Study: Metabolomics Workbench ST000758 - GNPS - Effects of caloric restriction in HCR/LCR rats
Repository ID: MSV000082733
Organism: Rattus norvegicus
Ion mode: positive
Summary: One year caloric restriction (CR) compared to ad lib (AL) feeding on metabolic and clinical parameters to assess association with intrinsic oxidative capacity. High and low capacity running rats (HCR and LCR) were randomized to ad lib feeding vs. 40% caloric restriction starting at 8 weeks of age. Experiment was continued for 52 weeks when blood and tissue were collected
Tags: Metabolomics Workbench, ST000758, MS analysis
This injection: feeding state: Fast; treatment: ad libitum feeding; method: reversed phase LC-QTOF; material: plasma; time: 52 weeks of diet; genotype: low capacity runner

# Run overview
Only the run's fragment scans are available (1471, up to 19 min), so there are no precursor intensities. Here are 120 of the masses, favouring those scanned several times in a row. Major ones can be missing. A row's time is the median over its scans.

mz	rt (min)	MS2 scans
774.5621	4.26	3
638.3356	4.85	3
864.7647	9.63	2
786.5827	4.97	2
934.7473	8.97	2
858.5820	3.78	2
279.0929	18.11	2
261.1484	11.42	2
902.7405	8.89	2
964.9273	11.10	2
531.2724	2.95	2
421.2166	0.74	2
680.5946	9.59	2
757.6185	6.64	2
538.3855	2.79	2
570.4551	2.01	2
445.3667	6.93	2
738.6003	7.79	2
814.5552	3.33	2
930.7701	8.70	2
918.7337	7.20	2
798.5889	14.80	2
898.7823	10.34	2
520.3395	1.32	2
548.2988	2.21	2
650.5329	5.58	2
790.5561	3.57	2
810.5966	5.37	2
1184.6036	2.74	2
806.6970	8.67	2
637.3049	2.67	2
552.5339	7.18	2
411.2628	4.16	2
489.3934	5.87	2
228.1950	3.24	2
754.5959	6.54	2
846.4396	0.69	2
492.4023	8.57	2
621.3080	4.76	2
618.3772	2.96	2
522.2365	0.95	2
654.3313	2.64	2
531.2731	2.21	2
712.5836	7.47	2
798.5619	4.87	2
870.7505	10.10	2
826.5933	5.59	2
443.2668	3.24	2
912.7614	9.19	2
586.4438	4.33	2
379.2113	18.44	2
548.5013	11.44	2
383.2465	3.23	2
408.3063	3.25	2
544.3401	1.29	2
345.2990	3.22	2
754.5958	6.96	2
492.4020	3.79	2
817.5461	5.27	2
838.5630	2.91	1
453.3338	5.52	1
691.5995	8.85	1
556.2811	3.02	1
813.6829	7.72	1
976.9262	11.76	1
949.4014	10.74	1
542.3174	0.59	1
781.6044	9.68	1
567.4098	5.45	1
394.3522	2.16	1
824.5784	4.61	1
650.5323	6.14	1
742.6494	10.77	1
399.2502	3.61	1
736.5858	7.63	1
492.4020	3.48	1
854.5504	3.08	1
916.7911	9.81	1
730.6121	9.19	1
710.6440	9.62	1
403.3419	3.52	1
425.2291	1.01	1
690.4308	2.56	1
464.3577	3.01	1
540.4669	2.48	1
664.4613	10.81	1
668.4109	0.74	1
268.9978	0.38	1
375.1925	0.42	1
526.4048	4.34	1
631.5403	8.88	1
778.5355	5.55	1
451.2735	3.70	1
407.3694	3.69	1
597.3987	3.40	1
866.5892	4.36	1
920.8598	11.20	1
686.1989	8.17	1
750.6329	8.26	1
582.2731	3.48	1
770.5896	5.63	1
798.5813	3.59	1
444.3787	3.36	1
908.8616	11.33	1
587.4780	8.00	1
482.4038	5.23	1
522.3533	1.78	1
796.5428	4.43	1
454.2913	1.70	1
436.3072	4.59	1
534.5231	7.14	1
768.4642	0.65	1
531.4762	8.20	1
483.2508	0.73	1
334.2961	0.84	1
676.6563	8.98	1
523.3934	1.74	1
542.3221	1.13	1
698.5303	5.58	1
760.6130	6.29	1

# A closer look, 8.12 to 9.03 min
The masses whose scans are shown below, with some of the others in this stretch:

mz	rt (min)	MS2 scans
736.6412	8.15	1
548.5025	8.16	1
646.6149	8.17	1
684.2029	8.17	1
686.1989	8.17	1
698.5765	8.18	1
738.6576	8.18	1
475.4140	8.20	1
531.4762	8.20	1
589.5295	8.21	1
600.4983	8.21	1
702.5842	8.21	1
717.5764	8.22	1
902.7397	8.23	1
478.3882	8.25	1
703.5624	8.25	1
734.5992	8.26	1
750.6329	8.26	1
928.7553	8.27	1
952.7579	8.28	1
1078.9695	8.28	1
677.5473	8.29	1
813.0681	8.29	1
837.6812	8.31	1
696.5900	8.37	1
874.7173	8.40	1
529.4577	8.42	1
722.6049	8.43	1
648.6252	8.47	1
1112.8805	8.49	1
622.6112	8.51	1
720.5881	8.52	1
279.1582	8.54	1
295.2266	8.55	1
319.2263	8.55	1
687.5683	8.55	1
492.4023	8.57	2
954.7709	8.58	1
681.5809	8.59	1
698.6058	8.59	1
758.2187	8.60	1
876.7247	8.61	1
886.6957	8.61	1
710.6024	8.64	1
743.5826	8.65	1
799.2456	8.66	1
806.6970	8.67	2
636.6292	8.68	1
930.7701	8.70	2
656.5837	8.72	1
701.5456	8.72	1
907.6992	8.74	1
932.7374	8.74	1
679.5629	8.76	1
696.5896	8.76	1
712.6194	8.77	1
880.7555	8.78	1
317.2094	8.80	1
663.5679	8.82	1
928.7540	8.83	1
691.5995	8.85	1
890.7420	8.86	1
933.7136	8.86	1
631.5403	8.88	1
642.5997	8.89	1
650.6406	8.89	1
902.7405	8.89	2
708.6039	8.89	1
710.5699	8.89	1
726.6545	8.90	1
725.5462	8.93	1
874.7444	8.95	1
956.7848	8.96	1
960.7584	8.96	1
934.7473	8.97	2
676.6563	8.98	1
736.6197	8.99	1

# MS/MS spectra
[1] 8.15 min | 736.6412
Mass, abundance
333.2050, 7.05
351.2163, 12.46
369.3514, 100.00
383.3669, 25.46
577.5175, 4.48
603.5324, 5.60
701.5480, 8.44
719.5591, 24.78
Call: Tentative composition C45H86NO6+.
Assigned peaks: 333.2050 = C20H29O4+; 351.2163 = C20H31O5+; 369.3514 = C27H45+; 383.3669 = C28H47+; 577.5175 = C37H69O4+; 603.5324 = C39H71O4+

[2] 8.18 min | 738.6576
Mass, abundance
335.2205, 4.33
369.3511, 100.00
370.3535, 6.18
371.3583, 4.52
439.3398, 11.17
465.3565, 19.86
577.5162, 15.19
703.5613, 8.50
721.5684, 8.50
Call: Tentative composition C45H88NO6+. Estimated probability 0.54.
Assigned peaks: 335.2205 = C20H31O4+; 369.3511 = C27H45+; 439.3398 = C26H47O5+; 577.5162 = C37H69O4+

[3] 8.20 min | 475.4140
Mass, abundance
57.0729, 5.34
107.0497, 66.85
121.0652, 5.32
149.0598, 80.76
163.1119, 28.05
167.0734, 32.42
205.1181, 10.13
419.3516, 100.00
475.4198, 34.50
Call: [M+H]+ of C31H54O3; a weak lead is octadecyl 3-(3-tert-butyl-4-hydroxyphenyl)propanoate, CCCCCCCCCCCCCCCCCCOC(=O)CCc1ccc(O)c(C(C)(C)C)c1 or something close to it. Estimated probability 0.58. Likely class: Fatty Acyls.
Assigned peaks: 107.0497 = C7H7O+; 121.0652 = C8H9O+; 149.0598 = C9H9O2+; 163.1119 = C11H15O+; 419.3516 = C27H47O3+ (C4H8 lost); 475.4198 = C31H55O3+ (precursor)

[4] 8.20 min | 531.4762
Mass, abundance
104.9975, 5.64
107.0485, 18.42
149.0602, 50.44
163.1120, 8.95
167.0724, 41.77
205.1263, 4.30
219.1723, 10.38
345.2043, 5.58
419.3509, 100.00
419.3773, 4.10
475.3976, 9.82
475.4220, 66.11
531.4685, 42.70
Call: [M+H]+ of C35H62O3; probably Irganox 1076, CCCCCCCCCCCCCCCCCCOC(=O)CCc1cc(C(C)(C)C)c(O)c(C(C)(C)C)c1 or a near isomer. A better scan would help confirm this. Estimated probability 0.73.
Candidates for C35H62O3 [M+H]+, with the chance of each: Irganox 1076, CCCCCCCCCCCCCCCCCCOC(=O)CCc1cc(C(C)(C)C)c(O)c(C(C)(C)C)c1 0.39; octadecyl 3-(2,6-ditert-butyl-4-hydroxyphenyl)propanoate, CCCCCCCCCCCCCCCCCCOC(=O)CCc1c(C(C)(C)C)cc(O)cc1C(C)(C)C 0.06; none of these 0.55
Assigned peaks: 107.0485 = C7H7O+; 149.0602 = C9H9O2+; 163.1120 = C11H15O+; 419.3509 = C27H47O3+

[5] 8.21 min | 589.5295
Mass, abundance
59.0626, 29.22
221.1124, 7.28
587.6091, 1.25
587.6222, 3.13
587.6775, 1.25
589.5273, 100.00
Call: Composition C37H69N2O3+; not identified further. Another ion of the same compound would help confirm this.

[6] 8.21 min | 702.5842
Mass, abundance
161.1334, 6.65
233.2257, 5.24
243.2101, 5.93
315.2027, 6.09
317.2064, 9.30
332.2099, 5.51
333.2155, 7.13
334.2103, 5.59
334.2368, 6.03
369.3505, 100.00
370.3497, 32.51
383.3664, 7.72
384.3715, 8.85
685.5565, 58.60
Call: Tentative composition C47H76NO3+. Estimated probability 0.77. Likely class: Steroids and steroid derivatives.
Assigned peaks: 161.1334 = C12H17+; 233.2257 = C17H29+; 243.2101 = C18H27+; 334.2368 = C20H32NO3+; 369.3505 = C27H45+; 370.3497 = C26H44N+; 383.3664 = C28H47+; 685.5565 = C47H73O3+ (NH3 lost)

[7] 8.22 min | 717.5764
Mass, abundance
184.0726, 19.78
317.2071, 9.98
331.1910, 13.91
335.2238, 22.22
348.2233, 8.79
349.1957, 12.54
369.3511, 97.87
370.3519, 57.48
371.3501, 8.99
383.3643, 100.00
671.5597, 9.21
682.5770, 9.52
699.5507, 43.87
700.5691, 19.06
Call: Not annotated.

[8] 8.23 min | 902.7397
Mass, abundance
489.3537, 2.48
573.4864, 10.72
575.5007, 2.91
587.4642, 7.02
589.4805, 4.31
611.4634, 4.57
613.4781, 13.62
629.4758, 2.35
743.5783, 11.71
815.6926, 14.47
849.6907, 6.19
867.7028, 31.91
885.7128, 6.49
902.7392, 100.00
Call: Tentative composition C55H100NO8+.
Assigned peaks: 489.3537 = C37H45+; 573.4864 = C37H65O4+; 575.5007 = C37H67O4+; 587.4642 = C37H63O5+; 589.4805 = C37H65O5+; 629.4758 = C39H65O6+; 743.5783 = C46H79O7+; 849.6907 = C55H93O6+ (2 H2O + NH3 lost); 867.7028 = C55H95O7+ (H2O + NH3 lost); 885.7128 = C55H97O8+ (NH3 lost); 902.7392 = C55H100NO8+ (precursor)

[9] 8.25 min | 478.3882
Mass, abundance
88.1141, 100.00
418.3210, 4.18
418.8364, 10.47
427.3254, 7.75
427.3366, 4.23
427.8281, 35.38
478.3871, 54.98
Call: Tentative composition C29H52NO4+. A better scan would help confirm this. Some main peaks are unassigned, so the spectrum may be mixed.

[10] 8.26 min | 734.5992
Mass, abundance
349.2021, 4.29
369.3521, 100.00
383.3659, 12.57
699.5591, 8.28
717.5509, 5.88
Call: Ranked ion formulas (unconfirmed): C41H85NO7P+, score 0.22.

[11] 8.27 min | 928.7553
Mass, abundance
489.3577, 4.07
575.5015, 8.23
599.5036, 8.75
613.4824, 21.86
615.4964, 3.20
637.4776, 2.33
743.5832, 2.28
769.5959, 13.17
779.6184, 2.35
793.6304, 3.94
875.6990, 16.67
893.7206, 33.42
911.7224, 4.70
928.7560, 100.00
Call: Tentative composition C57H102NO8+.
Assigned peaks: 489.3577 = C30H49O5+; 575.5015 = C37H67O4+; 599.5036 = C39H67O4+; 613.4824 = C39H65O5+; 615.4964 = C39H67O5+; 743.5832 = C46H79O7+; 769.5959 = C48H81O7+; 893.7206 = C57H97O7+ (H2O + NH3 lost); 928.7560 = C57H102NO8+ (precursor)

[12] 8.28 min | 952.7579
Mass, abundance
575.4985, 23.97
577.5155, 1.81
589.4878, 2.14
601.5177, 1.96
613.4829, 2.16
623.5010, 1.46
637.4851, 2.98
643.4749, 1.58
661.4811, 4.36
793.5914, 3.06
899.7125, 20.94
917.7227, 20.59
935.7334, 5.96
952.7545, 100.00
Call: Precursor loses NH3 to 935.7334, H2O + NH3 to 917.7227.

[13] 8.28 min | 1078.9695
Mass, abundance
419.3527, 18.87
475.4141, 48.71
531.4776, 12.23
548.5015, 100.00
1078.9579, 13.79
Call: Comes out with scan 4, and together they fit one molecule, C35H62O3, as [M+H]+ there and [2M+NH4]+ here. The ion is then C70H128NO6+.

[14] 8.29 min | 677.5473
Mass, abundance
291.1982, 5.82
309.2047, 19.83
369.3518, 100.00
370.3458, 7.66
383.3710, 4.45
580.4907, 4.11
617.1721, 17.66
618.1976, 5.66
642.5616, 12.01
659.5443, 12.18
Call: Tentative composition C45H73O4+. Another ion of the same compound would help confirm this. Estimated probability 0.62.
Assigned peaks: 309.2047 = C18H29O4+; 369.3518 = C27H45+; 659.5443 = C45H71O3+ (H2O lost)

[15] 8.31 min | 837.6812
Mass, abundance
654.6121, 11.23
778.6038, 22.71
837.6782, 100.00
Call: Probably SM 42:1;O2, C47H95N2O6P, as [M+Na]+. Estimated probability 0.84.
Assigned peaks: 778.6038 = C44H86NNaO6P+ (C3H9N lost); 837.6782 = C47H95N2NaO6P+ (precursor)

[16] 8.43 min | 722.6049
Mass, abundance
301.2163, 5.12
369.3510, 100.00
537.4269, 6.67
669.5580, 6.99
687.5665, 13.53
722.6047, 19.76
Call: [M+NH4]+ of CE 20:4;O2, C47H76O4. Estimated probability 0.92.
Assigned peaks: 301.2163 = C20H29O2+; 369.3510 = C27H45+; 537.4269 = C36H57O3+; 669.5580 = C47H73O2+ (2 H2O + NH3 lost); 687.5665 = C47H75O3+ (H2O + NH3 lost); 722.6047 = C47H80NO4+ (precursor)

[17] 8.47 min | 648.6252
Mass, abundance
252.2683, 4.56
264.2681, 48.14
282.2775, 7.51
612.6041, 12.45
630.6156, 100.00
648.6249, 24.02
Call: [M+H]+ of Cer 18:1;O2/24:1, C42H81NO3 (rule-based lipid annotation).
Assigned peaks: 252.2683 = C17H34N+; 264.2681 = C18H34N+; 282.2775 = C18H36NO+; 612.6041 = C42H78NO+ (2 H2O lost); 630.6156 = C42H80NO2+ (H2O lost); 648.6249 = C42H82NO3+ (precursor)

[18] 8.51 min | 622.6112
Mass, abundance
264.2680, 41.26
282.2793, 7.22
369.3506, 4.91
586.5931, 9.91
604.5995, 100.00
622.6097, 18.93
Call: The fragments point to ceramide: Cer 18:1;O2/22:0, C40H79NO3, [M+H]+.
Assigned peaks: 264.2680 = C18H34N+; 282.2793 = C18H36NO+; 586.5931 = C40H76NO+ (2 H2O lost); 604.5995 = C40H78NO2+ (H2O lost); 622.6097 = C40H80NO3+ (precursor)

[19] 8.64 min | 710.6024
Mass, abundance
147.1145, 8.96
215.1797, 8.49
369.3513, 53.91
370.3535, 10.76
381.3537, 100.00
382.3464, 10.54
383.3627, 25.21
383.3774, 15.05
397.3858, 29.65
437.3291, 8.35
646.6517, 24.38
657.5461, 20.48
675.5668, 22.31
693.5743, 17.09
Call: Precursor loses H2O + NH3 to 675.5668.

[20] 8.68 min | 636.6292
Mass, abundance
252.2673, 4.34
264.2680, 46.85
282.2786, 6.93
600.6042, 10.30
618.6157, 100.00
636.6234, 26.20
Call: [M+H]+ of Cer 18:1;O2/23:0, C41H81NO3 (rule-based lipid annotation).
Assigned peaks: 252.2673 = C17H34N+; 264.2680 = C18H34N+; 282.2786 = C18H36NO+; 600.6042 = C41H78NO+ (2 H2O lost); 618.6157 = C41H80NO2+ (H2O lost); 636.6234 = C41H82NO3+ (precursor)

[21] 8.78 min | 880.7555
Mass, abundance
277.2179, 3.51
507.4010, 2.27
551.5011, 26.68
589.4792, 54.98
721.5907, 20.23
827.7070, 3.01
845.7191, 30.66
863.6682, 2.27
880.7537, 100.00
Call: Composition C53H102NO8+; not identified further. Estimated probability 0.97.
Assigned peaks: 277.2179 = C18H29O2+; 507.4010 = C31H55O5+; 551.5011 = C35H67O4+; 721.5907 = C43H79NO7+•; 827.7070 = C53H95O6+ (2 H2O + NH3 lost); 845.7191 = C53H97O7+ (H2O + NH3 lost); 880.7537 = C53H102NO8+ (precursor)

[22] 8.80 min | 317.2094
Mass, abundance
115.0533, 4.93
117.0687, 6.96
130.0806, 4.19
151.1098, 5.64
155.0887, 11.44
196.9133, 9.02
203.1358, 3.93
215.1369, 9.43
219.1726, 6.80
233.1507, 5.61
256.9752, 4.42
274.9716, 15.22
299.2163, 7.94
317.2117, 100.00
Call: Tentative composition C20H29O3+.

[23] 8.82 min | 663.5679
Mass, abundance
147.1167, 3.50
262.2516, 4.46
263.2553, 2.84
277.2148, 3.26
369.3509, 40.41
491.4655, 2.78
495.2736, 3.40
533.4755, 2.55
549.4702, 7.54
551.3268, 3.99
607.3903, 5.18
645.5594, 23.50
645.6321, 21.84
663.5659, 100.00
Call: Ion C45H75O3+, likely [M+H]+ of C45H74O3; structure open. Estimated probability 0.92. Likely class: Steroids and steroid derivatives.
Assigned peaks: 147.1167 = C11H15+; 277.2148 = C18H29O2+; 369.3509 = C27H45+; 533.4755 = C38H61O+; 549.4702 = C38H61O2+; 645.5594 = C45H73O2+ (H2O lost); 663.5659 = C45H75O3+ (precursor)

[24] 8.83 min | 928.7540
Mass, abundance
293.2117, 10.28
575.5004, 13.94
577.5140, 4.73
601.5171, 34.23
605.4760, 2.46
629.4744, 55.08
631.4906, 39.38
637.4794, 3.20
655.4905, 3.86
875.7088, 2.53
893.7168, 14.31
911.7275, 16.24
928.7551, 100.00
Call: Tentative: TG 54:6;O2 (C57H98O8, [M+NH4]+).
Assigned peaks: 293.2117 = C18H29O3+; 601.5171 = C39H69O4+; 629.4744 = C39H65O6+; 631.4906 = C39H67O6+; 893.7168 = C57H97O7+ (H2O + NH3 lost); 928.7551 = C57H102NO8+ (precursor)

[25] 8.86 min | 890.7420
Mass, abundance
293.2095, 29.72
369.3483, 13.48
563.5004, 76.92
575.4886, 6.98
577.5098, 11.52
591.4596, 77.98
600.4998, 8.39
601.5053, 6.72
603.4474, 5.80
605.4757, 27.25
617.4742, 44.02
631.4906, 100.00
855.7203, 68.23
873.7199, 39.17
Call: Tentative composition C54H100NO8+.
Assigned peaks: 293.2095 = C18H29O3+; 563.5004 = C36H67O4+; 575.4886 = C33H67O7+; 577.5098 = C36H67NO4+•; 591.4596 = C36H63O6+; 600.4998 = C38H66NO4+; 601.5053 = C35H69O7+; 605.4757 = C37H65O6+; 617.4742 = C38H65O6+; 631.4906 = C39H67O6+; 873.7199 = C54H97O8+ (NH3 lost)

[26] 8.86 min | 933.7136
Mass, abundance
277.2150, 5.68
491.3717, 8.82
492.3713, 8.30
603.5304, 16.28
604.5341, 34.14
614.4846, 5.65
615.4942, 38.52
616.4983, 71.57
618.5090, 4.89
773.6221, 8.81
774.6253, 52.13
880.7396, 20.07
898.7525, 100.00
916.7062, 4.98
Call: Elutes with scan 24, and together they fit one molecule, C57H98O8, as [M+NH4]+ there and [M+Na]+ here. That would make the ion C57H98NaO8+.

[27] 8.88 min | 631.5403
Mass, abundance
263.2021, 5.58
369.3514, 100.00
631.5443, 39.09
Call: Tentatively the lipid CE 17:4 (C44H70O2, [M+H]+). Estimated probability 0.93.
Assigned peaks: 263.2021 = C17H27O2+; 369.3514 = C27H45+; 631.5443 = C44H71O2+ (precursor)

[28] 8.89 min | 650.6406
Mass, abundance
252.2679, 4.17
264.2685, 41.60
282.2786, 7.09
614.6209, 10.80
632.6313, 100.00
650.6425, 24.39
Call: Level 3: Cer 18:1;O2/24:0 | C42H83NO3 | [M+H]+.
Assigned peaks: 252.2679 = C17H34N+; 264.2685 = C18H34N+; 282.2786 = C18H36NO+; 614.6209 = C42H80NO+ (2 H2O lost); 632.6313 = C42H82NO2+ (H2O lost); 650.6425 = C42H84NO3+ (precursor)

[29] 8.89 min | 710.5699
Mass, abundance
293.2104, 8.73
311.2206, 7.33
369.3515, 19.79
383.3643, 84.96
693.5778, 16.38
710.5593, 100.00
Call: Tentative composition C45H76NO5+.

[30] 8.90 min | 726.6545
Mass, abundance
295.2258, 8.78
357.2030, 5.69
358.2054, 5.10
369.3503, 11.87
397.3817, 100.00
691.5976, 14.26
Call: Tentative composition C44H88NO6+. A better scan would help confirm this. Estimated probability 0.62.
Assigned peaks: 295.2258 = C18H31O3+; 369.3503 = C27H45+; 397.3817 = C29H49+

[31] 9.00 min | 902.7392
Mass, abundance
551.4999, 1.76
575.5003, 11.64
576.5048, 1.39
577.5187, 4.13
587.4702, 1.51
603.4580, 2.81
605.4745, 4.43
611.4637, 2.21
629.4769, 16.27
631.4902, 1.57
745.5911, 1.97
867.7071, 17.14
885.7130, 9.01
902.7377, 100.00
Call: Tentative composition C55H100NO8+.
Assigned peaks: 551.4999 = C35H67O4+; 575.5003 = C37H67O4+; 577.5187 = C37H69O4+; 587.4702 = C37H63O5+; 603.4580 = C37H63O6+; 605.4745 = C37H65O6+; 629.4769 = C39H65O6+; 631.4902 = C39H67O6+; 745.5911 = C45H79NO7+•; 867.7071 = C55H95O7+ (H2O + NH3 lost); 885.7130 = C55H97O8+ (NH3 lost); 902.7377 = C55H100NO8+ (precursor)

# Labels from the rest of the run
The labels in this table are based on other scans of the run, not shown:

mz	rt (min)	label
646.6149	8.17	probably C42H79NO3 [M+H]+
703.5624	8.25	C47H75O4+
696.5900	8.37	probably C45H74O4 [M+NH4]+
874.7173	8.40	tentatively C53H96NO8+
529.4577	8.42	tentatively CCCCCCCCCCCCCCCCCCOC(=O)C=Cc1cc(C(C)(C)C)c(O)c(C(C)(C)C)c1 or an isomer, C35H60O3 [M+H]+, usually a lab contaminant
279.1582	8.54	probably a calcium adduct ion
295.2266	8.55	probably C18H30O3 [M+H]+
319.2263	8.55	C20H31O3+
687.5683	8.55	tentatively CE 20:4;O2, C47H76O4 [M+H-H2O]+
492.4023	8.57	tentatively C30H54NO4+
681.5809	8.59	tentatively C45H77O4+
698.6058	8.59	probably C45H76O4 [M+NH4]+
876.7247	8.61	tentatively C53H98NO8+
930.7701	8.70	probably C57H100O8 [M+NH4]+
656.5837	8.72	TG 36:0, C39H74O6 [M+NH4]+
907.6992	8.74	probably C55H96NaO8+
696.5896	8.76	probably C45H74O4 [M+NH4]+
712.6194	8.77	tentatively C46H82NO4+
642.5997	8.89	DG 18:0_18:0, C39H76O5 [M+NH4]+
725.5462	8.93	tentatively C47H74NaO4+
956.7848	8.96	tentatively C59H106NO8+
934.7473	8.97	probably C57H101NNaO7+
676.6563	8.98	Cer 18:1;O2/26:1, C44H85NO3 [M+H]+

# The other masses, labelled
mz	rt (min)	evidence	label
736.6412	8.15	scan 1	tentatively C45H86NO6+
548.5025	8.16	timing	probably [M+NH4]+ of the molecule that gives 531.4762 (likely Irganox 1076 or an isomer), usually a lab contaminant
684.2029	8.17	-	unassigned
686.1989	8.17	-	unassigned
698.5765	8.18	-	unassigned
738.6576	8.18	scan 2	tentatively C45H88NO6+
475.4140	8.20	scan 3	tentatively octadecyl 3-(3-tert-butyl-4-hydroxyphenyl)propanoate or an isomer, C31H54O3 [M+H]+, usually a lab contaminant
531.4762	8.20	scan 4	likely Irganox 1076 or an isomer, C35H62O3 [M+H]+, usually a lab contaminant
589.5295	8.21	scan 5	probably C37H69N2O3+
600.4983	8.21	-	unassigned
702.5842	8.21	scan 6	tentatively C47H76NO3+
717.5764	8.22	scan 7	unassigned
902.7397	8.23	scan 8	tentatively C55H100NO8+
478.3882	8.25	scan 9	tentatively C29H52NO4+ (the spectrum may be mixed)
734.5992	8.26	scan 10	unassigned
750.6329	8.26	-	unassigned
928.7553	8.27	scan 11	tentatively C57H102NO8+
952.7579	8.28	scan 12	unassigned
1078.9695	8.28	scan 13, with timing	probably [2M+NH4]+ of the molecule that gives 531.4762 (likely Irganox 1076 or an isomer), usually a lab contaminant
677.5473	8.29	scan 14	tentatively C45H73O4+
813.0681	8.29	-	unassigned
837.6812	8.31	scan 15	likely SM 42:1;O2, C47H95N2O6P [M+Na]+
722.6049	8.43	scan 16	CE 20:4;O2, C47H76O4 [M+NH4]+
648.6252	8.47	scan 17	Cer 18:1;O2/24:1, C42H81NO3 [M+H]+
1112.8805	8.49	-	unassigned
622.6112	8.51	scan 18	Cer 18:1;O2/22:0, C40H79NO3 [M+H]+
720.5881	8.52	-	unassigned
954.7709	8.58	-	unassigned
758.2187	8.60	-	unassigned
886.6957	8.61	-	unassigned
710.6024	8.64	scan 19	unassigned
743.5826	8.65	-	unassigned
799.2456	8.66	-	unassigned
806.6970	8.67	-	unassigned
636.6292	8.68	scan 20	Cer 18:1;O2/23:0, C41H81NO3 [M+H]+
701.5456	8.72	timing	probably [M+Na]+ of the molecule that gives 696.5896 (C45H74O4)
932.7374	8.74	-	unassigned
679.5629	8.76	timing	probably [M+H]+ of the molecule that gives 696.5896 (C45H74O4)
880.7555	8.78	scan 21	C53H102NO8+
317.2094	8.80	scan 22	tentatively C20H29O3+
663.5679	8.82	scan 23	probably C45H74O3 [M+H]+
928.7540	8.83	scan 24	tentatively TG 54:6;O2 or an isomer, C57H98O8 [M+NH4]+
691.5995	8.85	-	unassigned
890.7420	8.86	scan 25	tentatively C54H100NO8+
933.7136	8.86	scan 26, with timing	probably [M+Na]+ of the molecule that gives 928.7540 (tentatively TG 54:6;O2 or an isomer)
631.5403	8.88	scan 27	tentatively CE 17:4, C44H70O2 [M+H]+
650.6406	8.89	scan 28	Cer 18:1;O2/24:0, C42H83NO3 [M+H]+
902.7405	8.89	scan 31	tentatively C55H100NO8+
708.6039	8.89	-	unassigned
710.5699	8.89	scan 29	tentatively C45H76NO5+
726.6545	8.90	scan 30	tentatively C44H88NO6+
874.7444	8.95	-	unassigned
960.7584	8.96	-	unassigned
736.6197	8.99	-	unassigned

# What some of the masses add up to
- At 8.20 min, 3 masses probably come from one molecule, likely Irganox 1076 or an isomer (C35H62O3), usually a lab contaminant: 531.4762 [M+H]+, 548.5025 [M+NH4]+ and 1078.9695 [2M+NH4]+.
- At 8.76 min, 3 masses probably come from one molecule, C45H74O4: 696.5896 [M+NH4]+, 679.5629 [M+H]+ and 701.5456 [M+Na]+.
- At 8.83 min, 2 masses probably come from one molecule, tentatively TG 54:6;O2 or an isomer (C57H98O8): 928.7540 [M+NH4]+ and 933.7136 [M+Na]+.